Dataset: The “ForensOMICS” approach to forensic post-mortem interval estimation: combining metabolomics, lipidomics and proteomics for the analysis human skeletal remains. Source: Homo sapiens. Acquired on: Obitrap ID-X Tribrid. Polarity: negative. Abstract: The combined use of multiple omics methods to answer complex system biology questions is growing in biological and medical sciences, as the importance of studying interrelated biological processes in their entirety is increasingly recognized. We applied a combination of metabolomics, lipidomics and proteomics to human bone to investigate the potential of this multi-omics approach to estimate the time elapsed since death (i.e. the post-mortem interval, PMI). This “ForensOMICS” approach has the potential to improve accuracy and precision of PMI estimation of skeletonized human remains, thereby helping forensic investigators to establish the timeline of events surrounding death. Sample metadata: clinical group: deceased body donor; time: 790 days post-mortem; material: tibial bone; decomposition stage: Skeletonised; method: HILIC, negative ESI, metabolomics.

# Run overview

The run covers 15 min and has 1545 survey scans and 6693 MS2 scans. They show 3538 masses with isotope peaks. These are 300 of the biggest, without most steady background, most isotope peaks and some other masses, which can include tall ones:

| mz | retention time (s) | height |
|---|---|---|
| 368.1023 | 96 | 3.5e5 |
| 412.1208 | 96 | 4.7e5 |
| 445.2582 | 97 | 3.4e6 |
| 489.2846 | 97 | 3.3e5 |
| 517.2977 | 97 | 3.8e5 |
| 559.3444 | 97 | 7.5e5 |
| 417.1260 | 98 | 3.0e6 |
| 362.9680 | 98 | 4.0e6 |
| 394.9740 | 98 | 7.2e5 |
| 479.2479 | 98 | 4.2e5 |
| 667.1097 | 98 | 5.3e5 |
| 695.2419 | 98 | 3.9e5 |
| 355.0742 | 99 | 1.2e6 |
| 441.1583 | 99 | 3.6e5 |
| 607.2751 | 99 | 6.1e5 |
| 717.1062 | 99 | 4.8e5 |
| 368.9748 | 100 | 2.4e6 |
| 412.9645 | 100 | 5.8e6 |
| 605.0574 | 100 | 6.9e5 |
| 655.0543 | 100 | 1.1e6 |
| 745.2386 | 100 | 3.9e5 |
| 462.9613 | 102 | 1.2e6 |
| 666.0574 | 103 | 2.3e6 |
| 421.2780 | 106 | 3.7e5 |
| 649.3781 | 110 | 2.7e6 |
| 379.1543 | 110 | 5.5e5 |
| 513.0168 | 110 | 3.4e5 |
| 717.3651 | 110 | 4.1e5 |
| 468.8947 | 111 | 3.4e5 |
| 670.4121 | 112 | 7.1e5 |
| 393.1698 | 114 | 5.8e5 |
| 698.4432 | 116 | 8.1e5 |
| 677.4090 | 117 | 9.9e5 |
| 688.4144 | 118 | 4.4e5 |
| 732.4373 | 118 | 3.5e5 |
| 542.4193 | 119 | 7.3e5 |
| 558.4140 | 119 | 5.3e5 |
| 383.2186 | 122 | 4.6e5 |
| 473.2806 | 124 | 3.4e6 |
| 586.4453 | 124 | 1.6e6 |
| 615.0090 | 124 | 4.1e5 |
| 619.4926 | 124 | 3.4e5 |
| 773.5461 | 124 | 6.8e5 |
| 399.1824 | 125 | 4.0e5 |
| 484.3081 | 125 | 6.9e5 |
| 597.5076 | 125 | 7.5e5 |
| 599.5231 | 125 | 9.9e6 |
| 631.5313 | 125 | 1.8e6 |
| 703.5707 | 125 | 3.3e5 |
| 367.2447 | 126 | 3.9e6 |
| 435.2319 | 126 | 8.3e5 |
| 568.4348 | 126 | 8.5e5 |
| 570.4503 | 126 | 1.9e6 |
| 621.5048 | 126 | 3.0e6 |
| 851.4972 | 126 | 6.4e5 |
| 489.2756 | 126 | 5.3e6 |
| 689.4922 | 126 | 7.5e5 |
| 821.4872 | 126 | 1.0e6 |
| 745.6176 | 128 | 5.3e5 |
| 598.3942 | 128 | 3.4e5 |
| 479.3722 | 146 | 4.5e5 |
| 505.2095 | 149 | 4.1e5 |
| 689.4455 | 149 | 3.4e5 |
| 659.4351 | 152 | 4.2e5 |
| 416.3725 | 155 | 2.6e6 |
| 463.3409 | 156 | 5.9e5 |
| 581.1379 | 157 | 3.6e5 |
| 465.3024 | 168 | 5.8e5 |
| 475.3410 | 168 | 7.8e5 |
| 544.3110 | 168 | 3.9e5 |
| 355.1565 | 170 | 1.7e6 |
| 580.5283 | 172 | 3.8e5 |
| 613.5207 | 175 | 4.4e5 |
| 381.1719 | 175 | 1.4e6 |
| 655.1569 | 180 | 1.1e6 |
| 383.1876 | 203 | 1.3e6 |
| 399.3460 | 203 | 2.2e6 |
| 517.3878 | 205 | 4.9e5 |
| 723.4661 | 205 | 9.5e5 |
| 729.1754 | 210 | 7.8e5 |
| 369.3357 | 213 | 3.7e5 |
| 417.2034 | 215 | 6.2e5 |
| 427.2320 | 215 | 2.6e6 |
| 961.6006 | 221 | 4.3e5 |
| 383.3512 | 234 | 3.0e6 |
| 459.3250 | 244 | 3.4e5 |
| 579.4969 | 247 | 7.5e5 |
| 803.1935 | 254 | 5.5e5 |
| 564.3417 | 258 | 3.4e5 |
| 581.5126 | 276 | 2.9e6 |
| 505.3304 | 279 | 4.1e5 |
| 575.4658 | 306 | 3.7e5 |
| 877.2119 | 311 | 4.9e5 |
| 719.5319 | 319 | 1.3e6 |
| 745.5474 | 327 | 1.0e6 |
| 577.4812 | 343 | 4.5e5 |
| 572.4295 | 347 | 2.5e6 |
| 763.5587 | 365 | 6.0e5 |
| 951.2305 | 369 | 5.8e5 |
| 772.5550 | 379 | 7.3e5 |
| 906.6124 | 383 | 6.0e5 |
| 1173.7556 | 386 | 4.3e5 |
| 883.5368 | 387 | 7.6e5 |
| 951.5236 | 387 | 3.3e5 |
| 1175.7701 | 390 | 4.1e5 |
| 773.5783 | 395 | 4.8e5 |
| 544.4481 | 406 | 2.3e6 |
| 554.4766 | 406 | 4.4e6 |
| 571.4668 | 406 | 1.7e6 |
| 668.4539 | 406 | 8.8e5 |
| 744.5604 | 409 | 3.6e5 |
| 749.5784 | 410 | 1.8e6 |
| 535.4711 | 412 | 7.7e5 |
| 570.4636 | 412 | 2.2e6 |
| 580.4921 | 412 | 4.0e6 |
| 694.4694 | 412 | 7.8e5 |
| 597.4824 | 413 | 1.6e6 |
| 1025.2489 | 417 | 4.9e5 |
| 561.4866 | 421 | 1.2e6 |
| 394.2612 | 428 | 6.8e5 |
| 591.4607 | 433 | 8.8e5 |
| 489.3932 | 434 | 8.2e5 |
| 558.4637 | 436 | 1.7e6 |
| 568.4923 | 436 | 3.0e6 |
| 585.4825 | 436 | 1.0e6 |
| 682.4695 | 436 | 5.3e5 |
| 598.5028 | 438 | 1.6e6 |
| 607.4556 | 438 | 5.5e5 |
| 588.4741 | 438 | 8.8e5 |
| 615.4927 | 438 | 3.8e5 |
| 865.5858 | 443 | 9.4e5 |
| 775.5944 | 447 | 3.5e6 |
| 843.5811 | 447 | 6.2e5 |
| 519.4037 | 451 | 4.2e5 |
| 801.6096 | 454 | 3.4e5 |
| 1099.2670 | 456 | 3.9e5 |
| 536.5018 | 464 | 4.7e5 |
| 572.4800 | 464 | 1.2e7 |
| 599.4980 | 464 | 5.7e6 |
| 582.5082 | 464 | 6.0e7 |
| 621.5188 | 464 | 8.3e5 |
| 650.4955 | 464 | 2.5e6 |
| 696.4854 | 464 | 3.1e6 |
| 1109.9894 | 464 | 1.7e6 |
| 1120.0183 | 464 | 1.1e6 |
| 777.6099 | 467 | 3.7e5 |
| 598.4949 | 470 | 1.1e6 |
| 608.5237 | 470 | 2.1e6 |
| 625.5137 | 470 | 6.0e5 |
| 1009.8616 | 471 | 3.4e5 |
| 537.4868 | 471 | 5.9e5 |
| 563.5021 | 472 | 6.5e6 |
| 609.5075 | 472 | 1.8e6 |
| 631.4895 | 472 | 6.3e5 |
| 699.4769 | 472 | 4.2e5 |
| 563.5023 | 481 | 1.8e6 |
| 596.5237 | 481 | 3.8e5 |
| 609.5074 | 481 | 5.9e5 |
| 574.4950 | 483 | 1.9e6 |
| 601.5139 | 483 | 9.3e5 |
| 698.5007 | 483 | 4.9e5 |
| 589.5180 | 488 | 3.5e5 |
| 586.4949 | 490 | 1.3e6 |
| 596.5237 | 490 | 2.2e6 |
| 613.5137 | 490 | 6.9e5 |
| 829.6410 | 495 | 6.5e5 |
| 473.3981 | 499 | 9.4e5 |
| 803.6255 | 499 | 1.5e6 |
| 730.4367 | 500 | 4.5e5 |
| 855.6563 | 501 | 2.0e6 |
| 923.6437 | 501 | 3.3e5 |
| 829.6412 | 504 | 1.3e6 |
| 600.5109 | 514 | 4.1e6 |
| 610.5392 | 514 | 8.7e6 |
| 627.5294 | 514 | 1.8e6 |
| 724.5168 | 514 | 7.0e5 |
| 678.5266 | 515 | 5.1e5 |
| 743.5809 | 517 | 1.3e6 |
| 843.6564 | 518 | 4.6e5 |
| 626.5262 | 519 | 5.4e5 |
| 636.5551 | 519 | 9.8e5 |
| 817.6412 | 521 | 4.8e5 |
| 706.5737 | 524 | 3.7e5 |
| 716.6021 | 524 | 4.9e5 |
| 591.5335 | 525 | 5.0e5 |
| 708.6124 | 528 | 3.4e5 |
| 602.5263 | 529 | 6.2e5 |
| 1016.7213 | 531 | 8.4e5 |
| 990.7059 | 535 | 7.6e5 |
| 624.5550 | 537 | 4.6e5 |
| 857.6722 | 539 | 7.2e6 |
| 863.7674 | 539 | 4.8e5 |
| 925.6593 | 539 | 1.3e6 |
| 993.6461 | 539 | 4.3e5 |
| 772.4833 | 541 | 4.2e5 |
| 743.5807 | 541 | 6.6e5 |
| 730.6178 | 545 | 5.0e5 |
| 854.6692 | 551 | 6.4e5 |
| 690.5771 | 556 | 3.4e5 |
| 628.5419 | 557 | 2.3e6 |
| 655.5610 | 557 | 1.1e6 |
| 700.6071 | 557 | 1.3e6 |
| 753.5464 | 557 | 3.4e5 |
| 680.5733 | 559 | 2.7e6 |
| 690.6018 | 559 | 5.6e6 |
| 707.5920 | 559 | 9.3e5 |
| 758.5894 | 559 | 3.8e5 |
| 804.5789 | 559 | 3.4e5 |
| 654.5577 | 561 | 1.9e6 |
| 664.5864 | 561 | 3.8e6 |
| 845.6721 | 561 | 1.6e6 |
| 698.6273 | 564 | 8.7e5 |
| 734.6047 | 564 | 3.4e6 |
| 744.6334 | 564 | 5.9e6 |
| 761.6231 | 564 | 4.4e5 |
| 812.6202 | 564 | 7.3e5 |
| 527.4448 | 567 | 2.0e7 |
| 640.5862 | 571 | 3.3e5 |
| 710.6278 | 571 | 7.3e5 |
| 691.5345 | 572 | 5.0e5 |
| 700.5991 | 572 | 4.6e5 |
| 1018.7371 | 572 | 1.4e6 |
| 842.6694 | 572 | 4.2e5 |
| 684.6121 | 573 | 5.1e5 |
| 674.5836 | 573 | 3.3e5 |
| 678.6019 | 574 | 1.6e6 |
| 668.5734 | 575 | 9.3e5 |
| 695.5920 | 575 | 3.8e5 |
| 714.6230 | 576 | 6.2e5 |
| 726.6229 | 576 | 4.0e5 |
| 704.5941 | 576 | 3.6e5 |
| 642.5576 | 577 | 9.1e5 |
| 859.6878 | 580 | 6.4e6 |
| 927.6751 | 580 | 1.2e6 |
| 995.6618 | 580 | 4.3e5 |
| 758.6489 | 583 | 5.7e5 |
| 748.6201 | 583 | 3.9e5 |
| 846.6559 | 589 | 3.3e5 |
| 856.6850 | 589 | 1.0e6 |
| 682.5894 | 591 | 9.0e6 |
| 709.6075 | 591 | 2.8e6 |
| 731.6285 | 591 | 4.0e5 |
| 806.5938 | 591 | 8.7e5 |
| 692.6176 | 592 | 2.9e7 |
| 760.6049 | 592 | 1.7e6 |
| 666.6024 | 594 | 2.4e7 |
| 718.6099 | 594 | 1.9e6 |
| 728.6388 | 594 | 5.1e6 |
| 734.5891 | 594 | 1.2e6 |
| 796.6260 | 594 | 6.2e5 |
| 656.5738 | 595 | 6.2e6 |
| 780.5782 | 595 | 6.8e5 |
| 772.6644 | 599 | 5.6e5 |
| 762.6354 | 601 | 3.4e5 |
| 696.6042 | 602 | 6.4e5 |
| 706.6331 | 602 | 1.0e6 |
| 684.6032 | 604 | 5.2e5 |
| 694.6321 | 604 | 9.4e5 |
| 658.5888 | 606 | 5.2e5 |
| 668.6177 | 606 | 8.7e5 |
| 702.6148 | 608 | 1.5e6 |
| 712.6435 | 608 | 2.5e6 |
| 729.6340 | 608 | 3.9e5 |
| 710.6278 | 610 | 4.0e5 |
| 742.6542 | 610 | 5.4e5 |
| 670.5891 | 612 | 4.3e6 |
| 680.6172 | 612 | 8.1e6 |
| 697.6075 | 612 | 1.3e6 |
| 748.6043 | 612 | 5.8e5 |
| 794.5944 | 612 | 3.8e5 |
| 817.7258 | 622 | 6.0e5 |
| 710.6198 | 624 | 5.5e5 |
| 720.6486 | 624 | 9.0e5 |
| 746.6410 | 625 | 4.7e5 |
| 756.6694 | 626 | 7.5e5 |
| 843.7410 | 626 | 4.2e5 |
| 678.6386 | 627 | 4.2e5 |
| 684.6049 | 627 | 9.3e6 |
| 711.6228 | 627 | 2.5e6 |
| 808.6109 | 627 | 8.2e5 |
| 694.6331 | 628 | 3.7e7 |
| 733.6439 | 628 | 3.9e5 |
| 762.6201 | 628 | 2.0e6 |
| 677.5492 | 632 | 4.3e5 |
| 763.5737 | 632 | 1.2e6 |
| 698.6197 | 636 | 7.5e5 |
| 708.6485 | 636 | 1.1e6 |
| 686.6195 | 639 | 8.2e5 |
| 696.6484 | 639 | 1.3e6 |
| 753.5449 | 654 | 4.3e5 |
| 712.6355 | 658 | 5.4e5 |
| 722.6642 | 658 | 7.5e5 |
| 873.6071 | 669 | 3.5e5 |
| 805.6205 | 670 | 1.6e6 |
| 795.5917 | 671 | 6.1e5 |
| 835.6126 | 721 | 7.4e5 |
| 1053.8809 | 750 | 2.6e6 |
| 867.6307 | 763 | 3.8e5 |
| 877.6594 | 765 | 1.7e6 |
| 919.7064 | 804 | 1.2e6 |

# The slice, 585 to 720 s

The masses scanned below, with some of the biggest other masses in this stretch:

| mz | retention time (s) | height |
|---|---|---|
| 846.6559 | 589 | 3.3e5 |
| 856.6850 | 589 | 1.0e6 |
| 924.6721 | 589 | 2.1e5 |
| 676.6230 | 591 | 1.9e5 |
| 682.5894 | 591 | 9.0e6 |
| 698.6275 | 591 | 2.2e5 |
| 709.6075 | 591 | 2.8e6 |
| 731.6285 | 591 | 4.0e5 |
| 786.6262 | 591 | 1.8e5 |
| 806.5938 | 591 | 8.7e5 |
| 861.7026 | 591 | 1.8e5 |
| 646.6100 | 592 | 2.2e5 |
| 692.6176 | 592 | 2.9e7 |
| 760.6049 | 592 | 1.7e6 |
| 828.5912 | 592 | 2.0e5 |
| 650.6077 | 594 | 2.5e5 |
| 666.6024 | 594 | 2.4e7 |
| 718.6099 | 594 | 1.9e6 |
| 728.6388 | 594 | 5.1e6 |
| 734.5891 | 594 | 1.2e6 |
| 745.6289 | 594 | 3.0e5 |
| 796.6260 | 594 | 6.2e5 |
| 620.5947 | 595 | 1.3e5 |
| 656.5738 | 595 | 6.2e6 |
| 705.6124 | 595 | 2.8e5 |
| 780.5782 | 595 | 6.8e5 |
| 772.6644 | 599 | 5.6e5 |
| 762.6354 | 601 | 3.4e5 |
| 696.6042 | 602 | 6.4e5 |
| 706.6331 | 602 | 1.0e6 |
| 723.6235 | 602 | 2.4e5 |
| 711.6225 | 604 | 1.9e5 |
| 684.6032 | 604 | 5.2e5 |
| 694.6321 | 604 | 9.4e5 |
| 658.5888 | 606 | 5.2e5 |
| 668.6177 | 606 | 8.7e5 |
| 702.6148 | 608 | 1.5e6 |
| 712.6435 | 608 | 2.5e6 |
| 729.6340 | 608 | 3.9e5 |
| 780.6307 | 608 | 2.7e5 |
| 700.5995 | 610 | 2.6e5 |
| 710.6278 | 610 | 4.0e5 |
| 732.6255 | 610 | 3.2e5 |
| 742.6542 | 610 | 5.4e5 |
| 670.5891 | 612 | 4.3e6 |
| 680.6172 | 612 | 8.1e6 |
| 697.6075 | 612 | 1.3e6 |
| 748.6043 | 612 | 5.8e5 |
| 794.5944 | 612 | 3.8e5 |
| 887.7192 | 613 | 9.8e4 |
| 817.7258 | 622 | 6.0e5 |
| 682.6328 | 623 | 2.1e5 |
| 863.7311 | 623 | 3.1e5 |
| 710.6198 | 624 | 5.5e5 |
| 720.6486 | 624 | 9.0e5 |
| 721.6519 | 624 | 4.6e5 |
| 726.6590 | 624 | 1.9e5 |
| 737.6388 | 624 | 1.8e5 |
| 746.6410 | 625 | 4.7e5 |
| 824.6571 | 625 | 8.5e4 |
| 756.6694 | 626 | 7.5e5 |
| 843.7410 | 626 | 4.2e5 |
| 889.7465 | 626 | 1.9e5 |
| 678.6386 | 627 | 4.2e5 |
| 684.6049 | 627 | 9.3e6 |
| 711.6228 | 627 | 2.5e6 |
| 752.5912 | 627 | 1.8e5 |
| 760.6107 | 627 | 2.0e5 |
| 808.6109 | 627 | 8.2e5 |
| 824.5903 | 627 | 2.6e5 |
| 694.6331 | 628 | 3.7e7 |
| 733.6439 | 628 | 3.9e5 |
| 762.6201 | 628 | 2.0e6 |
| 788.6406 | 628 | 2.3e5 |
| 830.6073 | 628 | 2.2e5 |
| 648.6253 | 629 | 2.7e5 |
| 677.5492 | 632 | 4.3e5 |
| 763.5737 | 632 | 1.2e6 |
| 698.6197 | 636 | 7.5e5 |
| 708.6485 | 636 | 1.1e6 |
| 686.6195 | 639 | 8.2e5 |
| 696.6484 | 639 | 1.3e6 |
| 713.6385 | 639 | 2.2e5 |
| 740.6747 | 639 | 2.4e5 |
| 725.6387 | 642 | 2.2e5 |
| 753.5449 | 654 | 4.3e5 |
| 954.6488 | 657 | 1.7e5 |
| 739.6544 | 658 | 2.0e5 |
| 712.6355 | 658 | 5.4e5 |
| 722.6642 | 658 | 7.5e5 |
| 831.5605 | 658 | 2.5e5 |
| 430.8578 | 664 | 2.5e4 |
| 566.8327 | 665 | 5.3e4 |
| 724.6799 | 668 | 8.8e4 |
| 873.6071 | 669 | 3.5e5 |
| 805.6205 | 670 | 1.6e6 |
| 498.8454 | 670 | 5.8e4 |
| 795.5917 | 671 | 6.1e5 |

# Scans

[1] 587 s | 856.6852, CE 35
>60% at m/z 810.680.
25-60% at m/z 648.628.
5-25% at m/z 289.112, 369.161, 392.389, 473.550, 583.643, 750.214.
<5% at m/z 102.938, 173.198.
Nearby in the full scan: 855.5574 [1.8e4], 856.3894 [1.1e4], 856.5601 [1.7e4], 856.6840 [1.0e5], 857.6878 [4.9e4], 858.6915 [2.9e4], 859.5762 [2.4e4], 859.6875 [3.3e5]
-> The ion is C49H94NO10-. Class: Sphingolipids.
Peaks: 810.680 = C48H92NO8- (CH2O2 lost) | 648.628 = C42H82NO3- | 392.389 = C26H50NO- | 289.112 = C9H21O10-

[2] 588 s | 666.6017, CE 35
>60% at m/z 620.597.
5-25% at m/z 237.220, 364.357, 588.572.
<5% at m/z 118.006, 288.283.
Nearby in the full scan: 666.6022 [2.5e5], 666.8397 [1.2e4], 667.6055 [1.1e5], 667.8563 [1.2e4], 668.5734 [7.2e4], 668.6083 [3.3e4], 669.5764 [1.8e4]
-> The ion is C41H80NO5-. Class: Sphingolipids.
Peaks: 620.597 = C40H78NO3- (CH2O2 lost) | 588.572 = C39H74NO2- (C2H6O3 lost) | 364.357 = C24H46NO- | 237.220 = C16H29O-

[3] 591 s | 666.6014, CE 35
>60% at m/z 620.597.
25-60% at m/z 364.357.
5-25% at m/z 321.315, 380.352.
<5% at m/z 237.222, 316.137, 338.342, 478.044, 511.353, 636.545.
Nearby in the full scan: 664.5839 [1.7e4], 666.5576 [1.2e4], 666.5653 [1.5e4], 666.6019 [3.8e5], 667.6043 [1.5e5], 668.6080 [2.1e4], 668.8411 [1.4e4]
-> The ion is C41H80NO5-. Class: Sphingolipids.
Peaks: 620.597 = C40H78NO3- (CH2O2 lost) | 380.352 = C24H46NO2- | 364.357 = C24H46NO- | 338.342 = C22H44NO- | 321.315 = C22H41O- | 237.222 = C16H29O-

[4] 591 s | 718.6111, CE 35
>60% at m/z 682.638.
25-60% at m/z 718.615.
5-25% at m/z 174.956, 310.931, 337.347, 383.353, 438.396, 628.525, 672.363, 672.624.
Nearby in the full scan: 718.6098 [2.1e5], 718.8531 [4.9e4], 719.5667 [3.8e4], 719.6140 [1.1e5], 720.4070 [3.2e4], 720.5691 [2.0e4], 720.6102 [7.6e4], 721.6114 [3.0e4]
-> Likely formula C42H85NO5 ([M+Cl]-, ion C42H85ClNO5-). Class: Sphingolipids.
Peaks: 718.615 = precursor | 682.638 = C42H84NO5- (HCl lost) | 383.353 = C24H47O3- | 337.347 = C23H45O-

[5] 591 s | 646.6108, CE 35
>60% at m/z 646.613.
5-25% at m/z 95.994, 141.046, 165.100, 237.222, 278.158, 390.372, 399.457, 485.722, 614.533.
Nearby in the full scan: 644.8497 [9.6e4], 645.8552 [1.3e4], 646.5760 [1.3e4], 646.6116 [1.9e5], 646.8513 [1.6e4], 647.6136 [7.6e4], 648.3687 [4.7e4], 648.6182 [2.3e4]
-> Tentatively the lipid Cer 42:2;O2 (C42H81NO3, [M-H]-).

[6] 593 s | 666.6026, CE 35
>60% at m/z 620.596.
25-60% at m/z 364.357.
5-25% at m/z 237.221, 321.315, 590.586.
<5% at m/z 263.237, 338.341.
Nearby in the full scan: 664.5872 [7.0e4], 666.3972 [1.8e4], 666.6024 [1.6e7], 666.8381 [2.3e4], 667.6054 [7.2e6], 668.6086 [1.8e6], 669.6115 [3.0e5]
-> The ion is C41H80NO5-.
Peaks: 620.596 = C40H78NO3- (CH2O2 lost) | 590.586 = C39H76NO2- (C2H4O3 lost) | 364.357 = C24H46NO- | 338.341 = C22H44NO- | 321.315 = C22H41O- | 263.237 = C18H31O- | 237.221 = C16H29O-

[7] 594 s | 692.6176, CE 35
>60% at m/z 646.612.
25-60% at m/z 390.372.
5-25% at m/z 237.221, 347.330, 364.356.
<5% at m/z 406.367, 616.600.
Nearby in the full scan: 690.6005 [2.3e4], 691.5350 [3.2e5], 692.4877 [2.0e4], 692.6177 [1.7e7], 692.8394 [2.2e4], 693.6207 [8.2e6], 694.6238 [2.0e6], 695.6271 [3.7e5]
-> Elutes with scan 5, and the two masses fit one molecule, C42H81NO3, as [M-H]- there and [M+HCOO]- here. The ion is then C43H82NO5-.
Peaks: 646.612 = C42H80NO3- (CH2O2 lost) | 616.600 = C41H78NO2- (C2H4O3 lost) | 406.367 = C26H48NO2- | 390.372 = C26H48NO- | 364.356 = C24H46NO- | 347.330 = C24H43O- | 237.221 = C16H29O-

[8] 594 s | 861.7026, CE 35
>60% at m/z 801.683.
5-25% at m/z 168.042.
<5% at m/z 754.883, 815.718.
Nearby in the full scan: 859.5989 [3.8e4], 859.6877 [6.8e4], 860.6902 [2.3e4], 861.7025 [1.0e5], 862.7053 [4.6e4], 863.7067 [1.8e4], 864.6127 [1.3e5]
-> sphingomyelin; SM 42:0;O2; C47H97N2O6P; [M+HCOO]-.
Peaks: 801.683 = C46H94N2O6P- (C2H4O2 lost) | 168.042 = C4H11NO4P-

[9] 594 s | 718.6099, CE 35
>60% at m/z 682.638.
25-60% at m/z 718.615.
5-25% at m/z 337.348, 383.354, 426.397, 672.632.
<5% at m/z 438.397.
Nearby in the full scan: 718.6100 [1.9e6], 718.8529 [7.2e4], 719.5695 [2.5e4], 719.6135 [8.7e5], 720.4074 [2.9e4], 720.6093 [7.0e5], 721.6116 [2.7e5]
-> Likely formula C42H85NO5 ([M+Cl]-, ion C42H85ClNO5-). Class: Sphingolipids.
Peaks: 718.615 = precursor | 682.638 = C42H84NO5- (HCl lost) | 426.397 = C26H52NO3- | 337.348 = C23H45O-

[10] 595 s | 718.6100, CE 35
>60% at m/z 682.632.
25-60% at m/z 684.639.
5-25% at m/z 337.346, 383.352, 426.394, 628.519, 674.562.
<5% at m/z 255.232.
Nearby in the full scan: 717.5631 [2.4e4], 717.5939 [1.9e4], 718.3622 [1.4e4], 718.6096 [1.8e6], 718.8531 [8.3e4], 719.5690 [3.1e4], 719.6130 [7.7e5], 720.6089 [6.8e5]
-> Likely formula C42H85NO5 ([M+Cl]-, ion C42H85ClNO5-). Class: Sphingolipids.
Peaks: 682.632 = C42H84NO5- (HCl lost) | 426.394 = C26H52NO3- | 383.352 = C24H47O3- | 337.346 = C23H45O- | 255.232 = C16H31O2-

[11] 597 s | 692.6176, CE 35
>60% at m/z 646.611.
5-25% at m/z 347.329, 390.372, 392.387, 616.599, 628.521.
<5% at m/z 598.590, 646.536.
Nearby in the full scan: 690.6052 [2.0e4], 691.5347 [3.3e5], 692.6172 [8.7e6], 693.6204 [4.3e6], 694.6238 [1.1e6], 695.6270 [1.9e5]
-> Appears at about the same time as scan 5, and together they fit one molecule, C42H81NO3, as [M-H]- there and [M+HCOO]- here. The ion is then C43H82NO5-.
Peaks: 646.611 = C42H80NO3- (CH2O2 lost) | 616.599 = C41H78NO2- (C2H4O3 lost) | 598.590 = C41H76NO- (C2H6O4 lost) | 392.387 = C26H50NO- | 390.372 = C26H48NO- | 347.329 = C24H43O-

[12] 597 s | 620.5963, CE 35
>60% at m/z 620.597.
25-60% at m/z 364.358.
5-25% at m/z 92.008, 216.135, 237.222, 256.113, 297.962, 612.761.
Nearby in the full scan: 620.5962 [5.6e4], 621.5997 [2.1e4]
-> Comes out with scan 2, and the two masses fit one molecule, C40H79NO3, as [M+HCOO]- there and [M-H]- here. Tentatively the lipid Cer 40:1;O2 (C40H79NO3, [M-H]-).

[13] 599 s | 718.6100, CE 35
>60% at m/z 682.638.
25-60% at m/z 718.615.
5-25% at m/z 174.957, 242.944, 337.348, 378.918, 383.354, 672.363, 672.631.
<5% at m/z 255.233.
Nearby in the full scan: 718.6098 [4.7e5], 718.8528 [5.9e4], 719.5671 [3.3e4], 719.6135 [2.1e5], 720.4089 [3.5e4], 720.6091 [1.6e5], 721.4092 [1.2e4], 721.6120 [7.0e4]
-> Likely formula C42H85NO5 ([M+Cl]-, ion C42H85ClNO5-). Class: Sphingolipids.
Peaks: 718.615 = precursor | 682.638 = C42H84NO5- (HCl lost) | 337.348 = C23H45O- | 255.233 = C16H31O2-

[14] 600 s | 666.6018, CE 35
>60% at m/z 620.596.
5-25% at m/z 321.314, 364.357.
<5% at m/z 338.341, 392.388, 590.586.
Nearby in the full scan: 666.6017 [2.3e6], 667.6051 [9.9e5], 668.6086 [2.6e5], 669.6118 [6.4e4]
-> Elutes with scan 12, and together they fit one molecule, C40H79NO3, as [M-H]- there and [M+HCOO]- here. The ion is then C41H80NO5-.
Peaks: 620.596 = C40H78NO3- (CH2O2 lost) | 590.586 = C39H76NO2- (C2H4O3 lost) | 392.388 = C26H50NO- | 364.357 = C24H46NO- | 338.341 = C22H44NO- | 321.314 = C22H41O-

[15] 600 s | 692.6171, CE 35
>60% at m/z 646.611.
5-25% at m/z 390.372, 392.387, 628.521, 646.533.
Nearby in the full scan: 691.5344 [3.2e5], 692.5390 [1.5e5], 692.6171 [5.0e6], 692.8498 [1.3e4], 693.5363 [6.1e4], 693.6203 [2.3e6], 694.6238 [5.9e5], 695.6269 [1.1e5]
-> Appears at about the same time as scan 5, and the two masses fit one molecule, C42H81NO3, as [M-H]- there and [M+HCOO]- here. That would make the ion C43H82NO5-.
Peaks: 646.611 = C42H80NO3- (CH2O2 lost) | 392.387 = C26H50NO- | 390.372 = C26H48NO-

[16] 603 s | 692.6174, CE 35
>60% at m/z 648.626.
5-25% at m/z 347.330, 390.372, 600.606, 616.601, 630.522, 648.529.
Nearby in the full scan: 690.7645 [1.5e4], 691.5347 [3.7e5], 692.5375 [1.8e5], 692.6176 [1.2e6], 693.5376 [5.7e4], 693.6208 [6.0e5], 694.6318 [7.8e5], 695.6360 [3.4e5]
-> Elutes with scan 5, and together they fit one molecule, C42H81NO3, as [M-H]- there and [M+HCOO]- here. The ion is then C43H82NO5-.
Peaks: 648.626 = C42H82NO3- (CO2 lost) | 616.601 = C41H78NO2- (C2H4O3 lost) | 600.606 = C41H78NO- (C2H4O4 lost) | 390.372 = C26H48NO- | 347.330 = C24H43O-

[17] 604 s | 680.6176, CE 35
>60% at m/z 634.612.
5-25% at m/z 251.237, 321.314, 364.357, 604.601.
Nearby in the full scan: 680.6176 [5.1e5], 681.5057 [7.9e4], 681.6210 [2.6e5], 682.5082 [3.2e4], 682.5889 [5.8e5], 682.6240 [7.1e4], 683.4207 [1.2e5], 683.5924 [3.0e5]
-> The ion is C42H82NO5-.
Peaks: 634.612 = C41H80NO3- (CH2O2 lost) | 604.601 = C40H78NO2- (C2H4O3 lost) | 364.357 = C24H46NO- | 321.314 = C22H41O- | 251.237 = C17H31O-

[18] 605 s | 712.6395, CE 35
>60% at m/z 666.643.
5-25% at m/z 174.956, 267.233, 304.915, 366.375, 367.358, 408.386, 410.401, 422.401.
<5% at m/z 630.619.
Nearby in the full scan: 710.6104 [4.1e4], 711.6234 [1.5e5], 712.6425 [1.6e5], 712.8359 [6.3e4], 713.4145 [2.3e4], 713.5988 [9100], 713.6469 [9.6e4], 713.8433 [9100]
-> Likely formula C42H85NO4 ([M+HCOO]-, ion C43H86NO6-). Class: Sphingolipids.
Peaks: 666.643 = C42H84NO4- (CH2O2 lost) | 630.619 = C42H80NO2- | 422.401 = C27H52NO2- | 410.401 = C26H52NO2- | 408.386 = C26H50NO2- | 367.358 = C24H47O2- | 366.375 = C24H48NO- | 267.233 = C17H31O2-

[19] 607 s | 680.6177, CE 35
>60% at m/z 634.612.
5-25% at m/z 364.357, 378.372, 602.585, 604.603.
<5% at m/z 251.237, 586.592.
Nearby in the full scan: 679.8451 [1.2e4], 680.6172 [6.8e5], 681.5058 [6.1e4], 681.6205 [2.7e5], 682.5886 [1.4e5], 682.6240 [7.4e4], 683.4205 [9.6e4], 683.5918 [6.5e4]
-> The ion is C42H82NO5-. Class: Sphingolipids.
Peaks: 634.612 = C41H80NO3- (CH2O2 lost) | 604.603 = C40H78NO2- (C2H4O3 lost) | 602.585 = C40H76NO2- (C2H6O3 lost) | 586.592 = C40H76NO- (C2H6O4 lost) | 378.372 = C25H48NO- | 364.357 = C24H46NO- | 251.237 = C17H31O-

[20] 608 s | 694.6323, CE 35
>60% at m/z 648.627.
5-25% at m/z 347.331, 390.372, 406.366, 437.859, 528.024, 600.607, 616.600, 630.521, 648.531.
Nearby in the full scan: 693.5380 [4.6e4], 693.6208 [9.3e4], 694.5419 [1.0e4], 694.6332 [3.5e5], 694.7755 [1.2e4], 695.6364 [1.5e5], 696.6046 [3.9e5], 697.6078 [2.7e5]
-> The ion is C43H84NO5-.
Peaks: 648.627 = C42H82NO3- (CH2O2 lost) | 616.600 = C41H78NO2- (C2H6O3 lost) | 600.607 = C41H78NO- (C2H6O4 lost) | 406.366 = C26H48NO2- | 390.372 = C26H48NO- | 347.331 = C24H43O-

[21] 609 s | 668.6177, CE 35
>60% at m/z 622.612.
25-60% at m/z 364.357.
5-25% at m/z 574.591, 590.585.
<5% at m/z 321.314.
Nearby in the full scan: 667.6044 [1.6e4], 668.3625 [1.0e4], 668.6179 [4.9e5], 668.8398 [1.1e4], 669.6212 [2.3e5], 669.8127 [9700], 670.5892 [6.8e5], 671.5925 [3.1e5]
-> The ion is C41H82NO5-. Class: Sphingolipids.
Peaks: 622.612 = C40H80NO3- (CH2O2 lost) | 590.585 = C39H76NO2- (C2H6O3 lost) | 574.591 = C39H76NO- (C2H6O4 lost) | 364.357 = C24H46NO- | 321.314 = C22H41O-

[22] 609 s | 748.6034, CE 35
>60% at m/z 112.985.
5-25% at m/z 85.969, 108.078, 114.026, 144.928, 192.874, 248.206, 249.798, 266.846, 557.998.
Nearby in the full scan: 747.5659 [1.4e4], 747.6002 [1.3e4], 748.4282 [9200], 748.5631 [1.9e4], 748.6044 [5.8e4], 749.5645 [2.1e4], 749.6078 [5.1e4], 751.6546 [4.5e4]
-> Elutes with scan 17, and the two masses fit one molecule, C41H81NO3, as [M+HCOO]- there and [M+HCOO+HCOONa]- here. So this ion is probably C43H83NNaO7-.
Peaks: 112.985 = C2H2NaO4- | 108.078 = C5H11NNa-

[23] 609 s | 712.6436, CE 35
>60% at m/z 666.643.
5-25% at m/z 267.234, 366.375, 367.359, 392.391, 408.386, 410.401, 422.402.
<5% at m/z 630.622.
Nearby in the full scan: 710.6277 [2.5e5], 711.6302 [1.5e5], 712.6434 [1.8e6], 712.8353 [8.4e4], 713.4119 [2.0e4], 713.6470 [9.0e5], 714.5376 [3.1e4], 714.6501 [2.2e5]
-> Likely formula C42H85NO4 ([M+HCOO]-, ion C43H86NO6-). Class: Sphingolipids.
Peaks: 666.643 = C42H84NO4- (CH2O2 lost) | 630.622 = C42H80NO2- | 422.402 = C27H52NO2- | 410.401 = C26H52NO2- | 408.386 = C26H50NO2- | 392.391 = C26H50NO- | 367.359 = C24H47O2- | 366.375 = C24H48NO- | 267.234 = C17H31O2-

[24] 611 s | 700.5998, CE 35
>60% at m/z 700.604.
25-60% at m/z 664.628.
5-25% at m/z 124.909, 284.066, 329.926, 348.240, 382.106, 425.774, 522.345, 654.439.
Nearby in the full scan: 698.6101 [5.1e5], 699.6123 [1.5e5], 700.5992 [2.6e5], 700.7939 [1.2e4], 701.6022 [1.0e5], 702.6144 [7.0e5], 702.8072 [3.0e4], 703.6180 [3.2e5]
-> Best ion formula, uncertain: C42H83ClNO4-. This ion alone may not settle the call.

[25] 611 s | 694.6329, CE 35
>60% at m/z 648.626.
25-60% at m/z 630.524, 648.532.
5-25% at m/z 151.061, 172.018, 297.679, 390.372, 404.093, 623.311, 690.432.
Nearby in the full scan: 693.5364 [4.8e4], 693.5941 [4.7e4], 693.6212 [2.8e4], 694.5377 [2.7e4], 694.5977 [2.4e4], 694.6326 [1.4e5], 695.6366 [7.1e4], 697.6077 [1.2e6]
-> The ion is C43H84NO5-. Class: Sphingolipids.
Peaks: 648.626 = C42H82NO3- (CH2O2 lost) | 390.372 = C26H48NO- | 151.061 = C5H11O5-

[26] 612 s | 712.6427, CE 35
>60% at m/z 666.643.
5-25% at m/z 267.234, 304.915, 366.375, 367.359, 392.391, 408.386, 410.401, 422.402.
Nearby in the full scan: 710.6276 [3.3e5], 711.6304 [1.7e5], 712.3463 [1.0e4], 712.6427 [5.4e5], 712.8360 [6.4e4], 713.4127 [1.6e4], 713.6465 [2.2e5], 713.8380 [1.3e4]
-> Likely formula C42H85NO4 ([M+HCOO]-, ion C43H86NO6-). Class: Sphingolipids.
Peaks: 666.643 = C42H84NO4- (CH2O2 lost) | 422.402 = C27H52NO2- | 410.401 = C26H52NO2- | 408.386 = C26H50NO2- | 392.391 = C26H50NO- | 367.359 = C24H47O2- | 366.375 = C24H48NO- | 267.234 = C17H31O2-

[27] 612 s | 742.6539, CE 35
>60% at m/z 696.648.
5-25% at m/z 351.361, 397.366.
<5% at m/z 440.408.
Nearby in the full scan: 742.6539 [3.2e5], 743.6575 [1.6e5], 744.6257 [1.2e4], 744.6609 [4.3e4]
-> The ion is C44H88NO7-. Class: Sphingolipids.
Peaks: 696.648 = C43H86NO5- (CH2O2 lost) | 440.408 = C27H54NO3- | 397.366 = C25H49O3- | 351.361 = C24H47O-

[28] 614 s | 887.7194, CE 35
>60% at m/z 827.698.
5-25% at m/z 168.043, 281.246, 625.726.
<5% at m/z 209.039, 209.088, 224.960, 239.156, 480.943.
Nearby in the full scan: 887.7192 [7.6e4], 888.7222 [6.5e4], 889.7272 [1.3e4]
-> [M+HCOO]- of SM 44:1;O2, C49H99N2O6P (rule-based lipid annotation).
Peaks: 827.698 = C48H96N2O6P- (C2H4O2 lost) | 281.246 = C18H33O2- | 168.043 = C4H11NO4P-

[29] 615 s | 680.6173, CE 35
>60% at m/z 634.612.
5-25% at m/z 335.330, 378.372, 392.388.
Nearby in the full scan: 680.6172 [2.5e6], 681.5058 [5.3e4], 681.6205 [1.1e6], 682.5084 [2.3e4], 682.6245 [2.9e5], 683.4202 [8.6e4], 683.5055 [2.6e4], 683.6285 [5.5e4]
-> The ion is C42H82NO5-. Class: Sphingolipids.
Peaks: 634.612 = C41H80NO3- (CH2O2 lost) | 392.388 = C26H50NO- | 378.372 = C25H48NO- | 335.330 = C23H43O-

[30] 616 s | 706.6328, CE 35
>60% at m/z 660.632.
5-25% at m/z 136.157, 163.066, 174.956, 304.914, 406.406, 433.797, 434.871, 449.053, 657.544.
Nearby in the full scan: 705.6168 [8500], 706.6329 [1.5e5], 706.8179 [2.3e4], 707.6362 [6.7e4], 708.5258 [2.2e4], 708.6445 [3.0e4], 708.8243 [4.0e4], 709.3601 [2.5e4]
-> Likely formula C43H83NO3 ([M+HCOO]-, ion C44H84NO5-).
Peaks: 660.632 = C43H82NO3- (CH2O2 lost) | 406.406 = C27H52NO-

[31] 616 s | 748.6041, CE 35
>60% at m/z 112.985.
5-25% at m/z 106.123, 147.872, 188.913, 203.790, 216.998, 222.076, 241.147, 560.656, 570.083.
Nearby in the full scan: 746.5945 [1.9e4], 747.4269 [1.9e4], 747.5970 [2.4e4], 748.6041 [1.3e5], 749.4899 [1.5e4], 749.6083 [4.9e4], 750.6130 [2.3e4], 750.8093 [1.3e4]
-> Elutes with scan 17, and together they fit one molecule, C41H81NO3, as [M+HCOO]- there and [M+HCOO+HCOONa]- here. So this ion is probably C43H83NNaO7-.
Peaks: 112.985 = C2H2NaO4-

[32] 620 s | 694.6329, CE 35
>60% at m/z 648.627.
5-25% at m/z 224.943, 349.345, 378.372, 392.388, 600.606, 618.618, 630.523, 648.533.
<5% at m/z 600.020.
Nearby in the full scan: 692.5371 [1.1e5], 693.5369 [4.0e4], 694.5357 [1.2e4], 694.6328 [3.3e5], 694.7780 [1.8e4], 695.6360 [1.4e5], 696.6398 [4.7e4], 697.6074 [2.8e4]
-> The ion is C43H84NO5-.
Peaks: 648.627 = C42H82NO3- (CH2O2 lost) | 618.618 = C41H80NO2- (C2H4O3 lost) | 600.606 = C41H78NO- (C2H6O4 lost) | 392.388 = C26H50NO- | 378.372 = C25H48NO- | 349.345 = C24H45O-

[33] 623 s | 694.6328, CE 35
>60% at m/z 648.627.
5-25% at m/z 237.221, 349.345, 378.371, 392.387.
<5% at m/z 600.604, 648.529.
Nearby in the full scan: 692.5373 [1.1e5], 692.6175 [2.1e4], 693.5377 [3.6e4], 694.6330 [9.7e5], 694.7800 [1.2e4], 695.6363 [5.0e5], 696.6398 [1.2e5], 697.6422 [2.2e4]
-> The ion is C43H84NO5-.
Peaks: 648.627 = C42H82NO3- (CH2O2 lost) | 600.604 = C41H78NO- (C2H6O4 lost) | 392.387 = C26H50NO- | 378.371 = C25H48NO- | 349.345 = C24H45O- | 237.221 = C16H29O-

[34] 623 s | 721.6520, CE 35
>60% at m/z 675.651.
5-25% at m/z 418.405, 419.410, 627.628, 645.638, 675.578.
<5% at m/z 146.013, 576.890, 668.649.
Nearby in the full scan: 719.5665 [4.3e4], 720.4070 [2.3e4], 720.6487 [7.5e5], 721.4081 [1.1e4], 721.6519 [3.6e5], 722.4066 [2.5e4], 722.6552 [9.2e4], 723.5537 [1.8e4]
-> Probably Cer 44:2;O2, C44H85NO3, as [M+HCOO]-. What was isolated is the M+1 isotope of that ion.

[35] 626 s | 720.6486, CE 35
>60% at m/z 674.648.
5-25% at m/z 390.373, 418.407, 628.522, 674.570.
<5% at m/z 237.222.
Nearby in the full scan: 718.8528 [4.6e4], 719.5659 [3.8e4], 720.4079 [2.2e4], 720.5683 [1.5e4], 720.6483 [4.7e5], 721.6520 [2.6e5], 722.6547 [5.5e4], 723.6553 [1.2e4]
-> The ion is C45H86NO5-.
Peaks: 674.648 = C44H84NO3- (CH2O2 lost) | 418.407 = C28H52NO- | 390.373 = C26H48NO- | 237.222 = C16H29O-

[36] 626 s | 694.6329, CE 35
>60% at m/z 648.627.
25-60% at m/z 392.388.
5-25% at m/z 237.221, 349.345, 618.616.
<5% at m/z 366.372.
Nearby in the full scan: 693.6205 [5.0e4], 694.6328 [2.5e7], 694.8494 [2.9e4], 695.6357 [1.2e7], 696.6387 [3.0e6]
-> The ion is C43H84NO5-. Class: Sphingolipids.
Peaks: 648.627 = C42H82NO3- (CH2O2 lost) | 618.616 = C41H80NO2- (C2H4O3 lost) | 392.388 = C26H50NO- | 366.372 = C24H48NO- | 349.345 = C24H45O- | 237.221 = C16H29O-

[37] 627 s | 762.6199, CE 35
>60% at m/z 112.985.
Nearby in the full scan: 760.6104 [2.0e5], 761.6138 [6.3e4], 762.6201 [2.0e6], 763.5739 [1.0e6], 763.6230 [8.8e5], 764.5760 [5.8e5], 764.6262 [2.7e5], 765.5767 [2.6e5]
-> Appears at about the same time as scan 32, and the two masses fit one molecule, C42H83NO3, as [M+HCOO]- there and [M+HCOO+HCOONa]- here. So this ion is probably C44H85NNaO7-.
Peaks: 112.985 = C2H2NaO4-

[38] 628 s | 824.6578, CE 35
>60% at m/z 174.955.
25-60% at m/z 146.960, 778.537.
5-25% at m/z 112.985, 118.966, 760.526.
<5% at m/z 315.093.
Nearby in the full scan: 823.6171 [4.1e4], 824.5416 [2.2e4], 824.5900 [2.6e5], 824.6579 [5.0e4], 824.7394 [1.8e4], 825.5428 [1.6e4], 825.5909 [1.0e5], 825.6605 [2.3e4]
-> Best ion formula, uncertain: C46H91NNaO9-. This ion alone may not settle the call. Some main peaks are unassigned, so the spectrum may be mixed. The spectrum may be mixed.

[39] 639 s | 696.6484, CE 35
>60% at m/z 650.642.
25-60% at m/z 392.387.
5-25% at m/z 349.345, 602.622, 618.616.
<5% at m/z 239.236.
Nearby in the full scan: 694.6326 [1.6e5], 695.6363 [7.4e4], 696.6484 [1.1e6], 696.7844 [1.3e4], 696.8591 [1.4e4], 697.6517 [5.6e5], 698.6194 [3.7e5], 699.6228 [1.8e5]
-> [M+HCOO]- of C42H85NO3. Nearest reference: Cer 42:0;O2; the fit is partial. Sum composition; the individual chains are not resolved.
Peaks: 650.642 = C42H84NO3- (CH2O2 lost) | 618.616 = C41H80NO2- (C2H6O3 lost) | 392.387 = C26H50NO- | 349.345 = C24H45O- | 239.236 = C16H31O-

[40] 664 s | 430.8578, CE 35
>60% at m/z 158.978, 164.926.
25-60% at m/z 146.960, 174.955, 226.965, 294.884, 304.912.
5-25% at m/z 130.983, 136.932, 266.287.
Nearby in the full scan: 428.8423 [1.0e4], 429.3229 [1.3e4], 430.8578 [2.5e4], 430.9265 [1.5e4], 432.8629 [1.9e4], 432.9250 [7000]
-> Reads as inorganic or metal-containing ion.

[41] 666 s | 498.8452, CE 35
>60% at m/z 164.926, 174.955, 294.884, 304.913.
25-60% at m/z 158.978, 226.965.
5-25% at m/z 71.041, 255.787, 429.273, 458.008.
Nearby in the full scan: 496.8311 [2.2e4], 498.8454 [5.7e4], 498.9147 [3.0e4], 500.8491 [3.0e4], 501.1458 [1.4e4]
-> Reads as inorganic or metal-containing ion.

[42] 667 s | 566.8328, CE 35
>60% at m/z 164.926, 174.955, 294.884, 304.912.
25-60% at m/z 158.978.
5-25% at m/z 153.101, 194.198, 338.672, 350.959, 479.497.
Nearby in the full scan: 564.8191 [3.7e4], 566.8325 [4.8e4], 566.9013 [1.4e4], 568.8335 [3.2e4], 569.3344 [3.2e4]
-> Reads as inorganic or metal-containing ion.

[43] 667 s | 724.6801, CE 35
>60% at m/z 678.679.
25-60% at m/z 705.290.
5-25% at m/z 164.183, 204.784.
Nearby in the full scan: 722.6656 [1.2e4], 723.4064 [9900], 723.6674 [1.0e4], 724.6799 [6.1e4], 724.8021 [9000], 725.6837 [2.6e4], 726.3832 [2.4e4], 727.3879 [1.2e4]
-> Probably Cer 44:0;O2, C44H89NO3, as [M+HCOO]-.
Peaks: 678.679 = C44H88NO3- (CH2O2 lost)

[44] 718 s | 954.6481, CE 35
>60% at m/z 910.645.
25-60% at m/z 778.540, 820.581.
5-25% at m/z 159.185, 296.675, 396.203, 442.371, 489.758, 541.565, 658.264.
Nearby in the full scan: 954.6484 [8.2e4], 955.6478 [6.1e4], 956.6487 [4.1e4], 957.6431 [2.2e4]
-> Not annotated.

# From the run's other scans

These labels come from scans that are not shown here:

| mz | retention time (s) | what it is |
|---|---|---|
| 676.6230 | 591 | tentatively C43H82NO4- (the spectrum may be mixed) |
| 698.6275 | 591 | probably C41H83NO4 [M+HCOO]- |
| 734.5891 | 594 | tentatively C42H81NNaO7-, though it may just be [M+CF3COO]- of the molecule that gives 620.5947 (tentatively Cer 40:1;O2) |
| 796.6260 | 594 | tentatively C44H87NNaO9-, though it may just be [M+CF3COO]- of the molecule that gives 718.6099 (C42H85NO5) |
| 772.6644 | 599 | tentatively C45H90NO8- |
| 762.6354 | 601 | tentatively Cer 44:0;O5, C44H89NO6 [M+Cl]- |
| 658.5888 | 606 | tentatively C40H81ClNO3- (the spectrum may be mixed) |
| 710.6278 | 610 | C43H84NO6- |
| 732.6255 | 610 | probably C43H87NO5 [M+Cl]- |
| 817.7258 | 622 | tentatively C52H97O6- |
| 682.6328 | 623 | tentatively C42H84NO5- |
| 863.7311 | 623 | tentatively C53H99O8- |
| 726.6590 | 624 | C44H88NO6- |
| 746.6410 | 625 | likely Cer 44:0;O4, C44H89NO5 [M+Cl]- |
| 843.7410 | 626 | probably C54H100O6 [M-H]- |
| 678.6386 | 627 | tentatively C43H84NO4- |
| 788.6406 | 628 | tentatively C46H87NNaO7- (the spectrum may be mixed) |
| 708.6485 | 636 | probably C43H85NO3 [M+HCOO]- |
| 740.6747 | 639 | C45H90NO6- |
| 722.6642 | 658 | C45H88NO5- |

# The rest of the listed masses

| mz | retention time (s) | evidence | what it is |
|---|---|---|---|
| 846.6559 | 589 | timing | probably [M+Cl]- of the molecule that gives 856.6850 (C48H93NO8) |
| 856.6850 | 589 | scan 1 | C49H94NO10-, which with 846.6559 and 924.6721 fits [M+HCOO]- of C48H93NO8 |
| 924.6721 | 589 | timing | probably [M+HCOO+HCOONa]- of the molecule that gives 856.6850 (C48H93NO8) |
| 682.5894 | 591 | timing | probably [M+Cl]- of the molecule that gives 646.6100 (tentatively Cer 42:2;O2) |
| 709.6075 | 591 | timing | probably [M+NO3]- of the molecule that gives 646.6100 (tentatively Cer 42:2;O2) |
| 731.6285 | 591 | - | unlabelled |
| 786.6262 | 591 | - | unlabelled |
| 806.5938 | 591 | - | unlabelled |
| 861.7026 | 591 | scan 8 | SM 42:0;O2, C47H97N2O6P [M+HCOO]- |
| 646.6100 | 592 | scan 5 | tentatively Cer 42:2;O2, C42H81NO3 [M-H]- |
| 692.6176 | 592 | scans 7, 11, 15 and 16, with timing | probably [M+HCOO]- of the molecule that gives 646.6100 (tentatively Cer 42:2;O2) |
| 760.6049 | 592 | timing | probably [M+CF3COO]- of the molecule that gives 646.6100 (tentatively Cer 42:2;O2) |
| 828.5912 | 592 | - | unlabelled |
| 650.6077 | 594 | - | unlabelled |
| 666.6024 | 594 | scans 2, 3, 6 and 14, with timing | probably [M+HCOO]- of the molecule that gives 620.5947 (tentatively Cer 40:1;O2) |
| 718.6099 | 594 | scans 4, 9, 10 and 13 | probably C42H85NO5 [M+Cl]- |
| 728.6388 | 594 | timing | probably [M+HCOO]- of the molecule that gives 718.6099 (C42H85NO5) |
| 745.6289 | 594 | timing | probably [M+NO3]- of the molecule that gives 718.6099 (C42H85NO5) |
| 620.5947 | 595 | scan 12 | tentatively Cer 40:1;O2, C40H79NO3 [M-H]- |
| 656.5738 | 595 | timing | probably [M+Cl]- of the molecule that gives 620.5947 (tentatively Cer 40:1;O2) |
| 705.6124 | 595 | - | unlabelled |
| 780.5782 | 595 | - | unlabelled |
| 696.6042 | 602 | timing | probably [M+Cl]- of the molecule that gives 706.6331 (C43H83NO3) |
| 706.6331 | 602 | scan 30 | probably C43H83NO3 [M+HCOO]- |
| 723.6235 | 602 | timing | probably [M+NO3]- of the molecule that gives 706.6331 (C43H83NO3) |
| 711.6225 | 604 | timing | probably [M+NO3]- of the molecule that gives 694.6321 (C42H83NO3) |
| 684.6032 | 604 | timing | probably [M+Cl]- of the molecule that gives 694.6321 (C42H83NO3) |
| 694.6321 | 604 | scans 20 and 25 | C43H84NO5-, which with 684.6032 and 711.6225 fits [M+HCOO]- of C42H83NO3 |
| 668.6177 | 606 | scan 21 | C41H82NO5- |
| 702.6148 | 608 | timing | probably [M+Cl]- of the molecule that gives 712.6435 (C42H85NO4) |
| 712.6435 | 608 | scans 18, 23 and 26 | probably C42H85NO4 [M+HCOO]- |
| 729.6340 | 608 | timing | probably [M+NO3]- of the molecule that gives 712.6435 (C42H85NO4) |
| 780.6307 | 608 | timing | probably [M+HCOO+HCOONa]- of the molecule that gives 712.6435 (C42H85NO4) |
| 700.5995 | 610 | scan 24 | tentatively C42H83ClNO4- |
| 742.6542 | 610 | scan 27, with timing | probably [M+HCOO]- of the molecule that gives 732.6255 (C43H87NO5) |
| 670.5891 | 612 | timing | probably [M+Cl]- of the molecule that gives 680.6172 (C41H81NO3) |
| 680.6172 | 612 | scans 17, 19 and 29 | C42H82NO5-, which with 670.5891, 697.6075 and 748.6043 fits [M+HCOO]- of C41H81NO3 |
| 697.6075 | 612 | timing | probably [M+NO3]- of the molecule that gives 680.6172 (C41H81NO3) |
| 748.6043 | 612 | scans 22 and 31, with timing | probably [M+HCOO+HCOONa]- of the molecule that gives 680.6172 (C41H81NO3) |
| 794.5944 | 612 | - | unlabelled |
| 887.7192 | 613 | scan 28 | SM 44:1;O2, C49H99N2O6P [M+HCOO]- |
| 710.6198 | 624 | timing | probably [M+Cl]- of the molecule that gives 720.6486 (C44H85NO3) |
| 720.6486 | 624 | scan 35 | C45H86NO5-, which with 710.6198 and 737.6388 fits [M+HCOO]- of C44H85NO3 |
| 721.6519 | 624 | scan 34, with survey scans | probably an isotope peak of 720.6486 |
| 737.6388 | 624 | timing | probably [M+NO3]- of the molecule that gives 720.6486 (C44H85NO3) |
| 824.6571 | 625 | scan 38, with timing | tentatively C46H91NNaO9- (the spectrum may be mixed), though it may just be [M+CF3COO]- of the molecule that gives 746.6410 (likely Cer 44:0;O4) |
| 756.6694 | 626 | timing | probably [M+HCOO]- of the molecule that gives 746.6410 (likely Cer 44:0;O4) |
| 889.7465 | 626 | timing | probably [M+HCOO]- of the molecule that gives 843.7410 (C54H100O6) |
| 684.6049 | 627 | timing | probably [M+Cl]- of the molecule that gives 694.6331 (C42H83NO3) |
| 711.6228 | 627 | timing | probably [M+NO3]- of the molecule that gives 694.6331 (C42H83NO3) |
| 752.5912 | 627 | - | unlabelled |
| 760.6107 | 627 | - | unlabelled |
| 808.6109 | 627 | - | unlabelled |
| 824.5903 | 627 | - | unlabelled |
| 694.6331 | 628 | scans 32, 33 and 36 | C43H84NO5-, which with 648.6253, 684.6049, 711.6228 and 762.6201 fits [M+HCOO]- of C42H83NO3 |
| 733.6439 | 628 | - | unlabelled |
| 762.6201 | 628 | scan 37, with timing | probably [M+HCOO+HCOONa]- of the molecule that gives 694.6331 (C42H83NO3) |
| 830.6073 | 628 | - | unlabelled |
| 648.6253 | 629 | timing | probably [M-H]- of the molecule that gives 694.6331 (C42H83NO3) |
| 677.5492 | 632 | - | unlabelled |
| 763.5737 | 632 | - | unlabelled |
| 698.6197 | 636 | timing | probably [M+Cl]- of the molecule that gives 708.6485 (C43H85NO3) |
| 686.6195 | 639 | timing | probably [M+Cl]- of the molecule that gives 696.6484 (tentatively Cer 42:0;O2 or an isomer) |
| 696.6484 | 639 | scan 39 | tentatively Cer 42:0;O2 or an isomer, C42H85NO3 [M+HCOO]- |
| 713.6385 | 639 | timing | probably [M+NO3]- of the molecule that gives 696.6484 (tentatively Cer 42:0;O2 or an isomer) |
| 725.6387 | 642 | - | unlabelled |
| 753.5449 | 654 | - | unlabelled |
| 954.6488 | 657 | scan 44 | unlabelled |
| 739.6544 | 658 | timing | probably [M+NO3]- of the molecule that gives 722.6642 (C44H87NO3) |
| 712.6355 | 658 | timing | probably [M+Cl]- of the molecule that gives 722.6642 (C44H87NO3) |
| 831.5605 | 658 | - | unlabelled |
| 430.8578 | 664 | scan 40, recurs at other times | probably an inorganic or metal-containing ion (perhaps background, or a peak's tail) |
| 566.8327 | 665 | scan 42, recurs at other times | probably an inorganic or metal-containing ion (perhaps background, or a peak's tail) |
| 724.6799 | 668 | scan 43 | likely Cer 44:0;O2, C44H89NO3 [M+HCOO]- |
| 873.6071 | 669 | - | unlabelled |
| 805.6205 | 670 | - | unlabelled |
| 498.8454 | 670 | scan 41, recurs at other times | probably an inorganic or metal-containing ion (perhaps background, or a peak's tail) |
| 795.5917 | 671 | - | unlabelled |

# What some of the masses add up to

- At 589 s, 3 masses probably come from one molecule, C48H93NO8: 856.6850 [M+HCOO]-, 846.6559 [M+Cl]- and 924.6721 [M+HCOO+HCOONa]-.
- At 592 s, 5 masses probably come from one molecule, tentatively Cer 42:2;O2 (C42H81NO3): 646.6100 [M-H]-, 692.6176 [M+HCOO]-, 682.5894 [M+Cl]-, 709.6075 [M+NO3]- and 760.6049 [M+CF3COO]-.
- At 594 s, 3 masses probably come from one molecule, C42H85NO5: 718.6099 [M+Cl]-, 728.6388 [M+HCOO]- and 745.6289 [M+NO3]-.
- At 595 s, 3 masses probably come from one molecule, tentatively Cer 40:1;O2 (C40H79NO3): 620.5947 [M-H]-, 666.6024 [M+HCOO]- and 656.5738 [M+Cl]-.
- At 602 s, 3 masses probably come from one molecule, C43H83NO3: 706.6331 [M+HCOO]-, 696.6042 [M+Cl]- and 723.6235 [M+NO3]-.
- At 604 s, 3 masses probably come from one molecule, C42H83NO3: 694.6321 [M+HCOO]-, 684.6032 [M+Cl]- and 711.6225 [M+NO3]-.
- At 608 s, 4 masses probably come from one molecule, C42H85NO4: 712.6435 [M+HCOO]-, 702.6148 [M+Cl]-, 729.6340 [M+NO3]- and 780.6307 [M+HCOO+HCOONa]-.
- At 610 s, 2 masses probably come from one molecule, C43H87NO5: 732.6255 [M+Cl]- and 742.6542 [M+HCOO]-.
- At 612 s, 4 masses probably come from one molecule, C41H81NO3: 680.6172 [M+HCOO]-, 670.5891 [M+Cl]-, 697.6075 [M+NO3]- and 748.6043 [M+HCOO+HCOONa]-.
- At 624 s, 3 masses probably come from one molecule, C44H85NO3: 720.6486 [M+HCOO]-, 710.6198 [M+Cl]- and 737.6388 [M+NO3]-.
- At 625 s, 2 masses probably come from one molecule, likely Cer 44:0;O4 (C44H89NO5): 746.6410 [M+Cl]- and 756.6694 [M+HCOO]-.
- At 626 s, 2 masses probably come from one molecule, C54H100O6: 843.7410 [M-H]- and 889.7465 [M+HCOO]-.
- At 628 s, 5 masses probably come from one molecule, C42H83NO3: 694.6331 [M+HCOO]-, 648.6253 [M-H]-, 684.6049 [M+Cl]-, 711.6228 [M+NO3]- and 762.6201 [M+HCOO+HCOONa]-.
- At 636 s, 2 masses probably come from one molecule, C43H85NO3: 708.6485 [M+HCOO]- and 698.6197 [M+Cl]-.
- At 639 s, 3 masses probably come from one molecule, tentatively Cer 42:0;O2 or an isomer (C42H85NO3): 696.6484 [M+HCOO]-, 686.6195 [M+Cl]- and 713.6385 [M+NO3]-.
- At 658 s, 3 masses probably come from one molecule, C44H87NO3: 722.6642 [M+HCOO]-, 712.6355 [M+Cl]- and 739.6544 [M+NO3]-.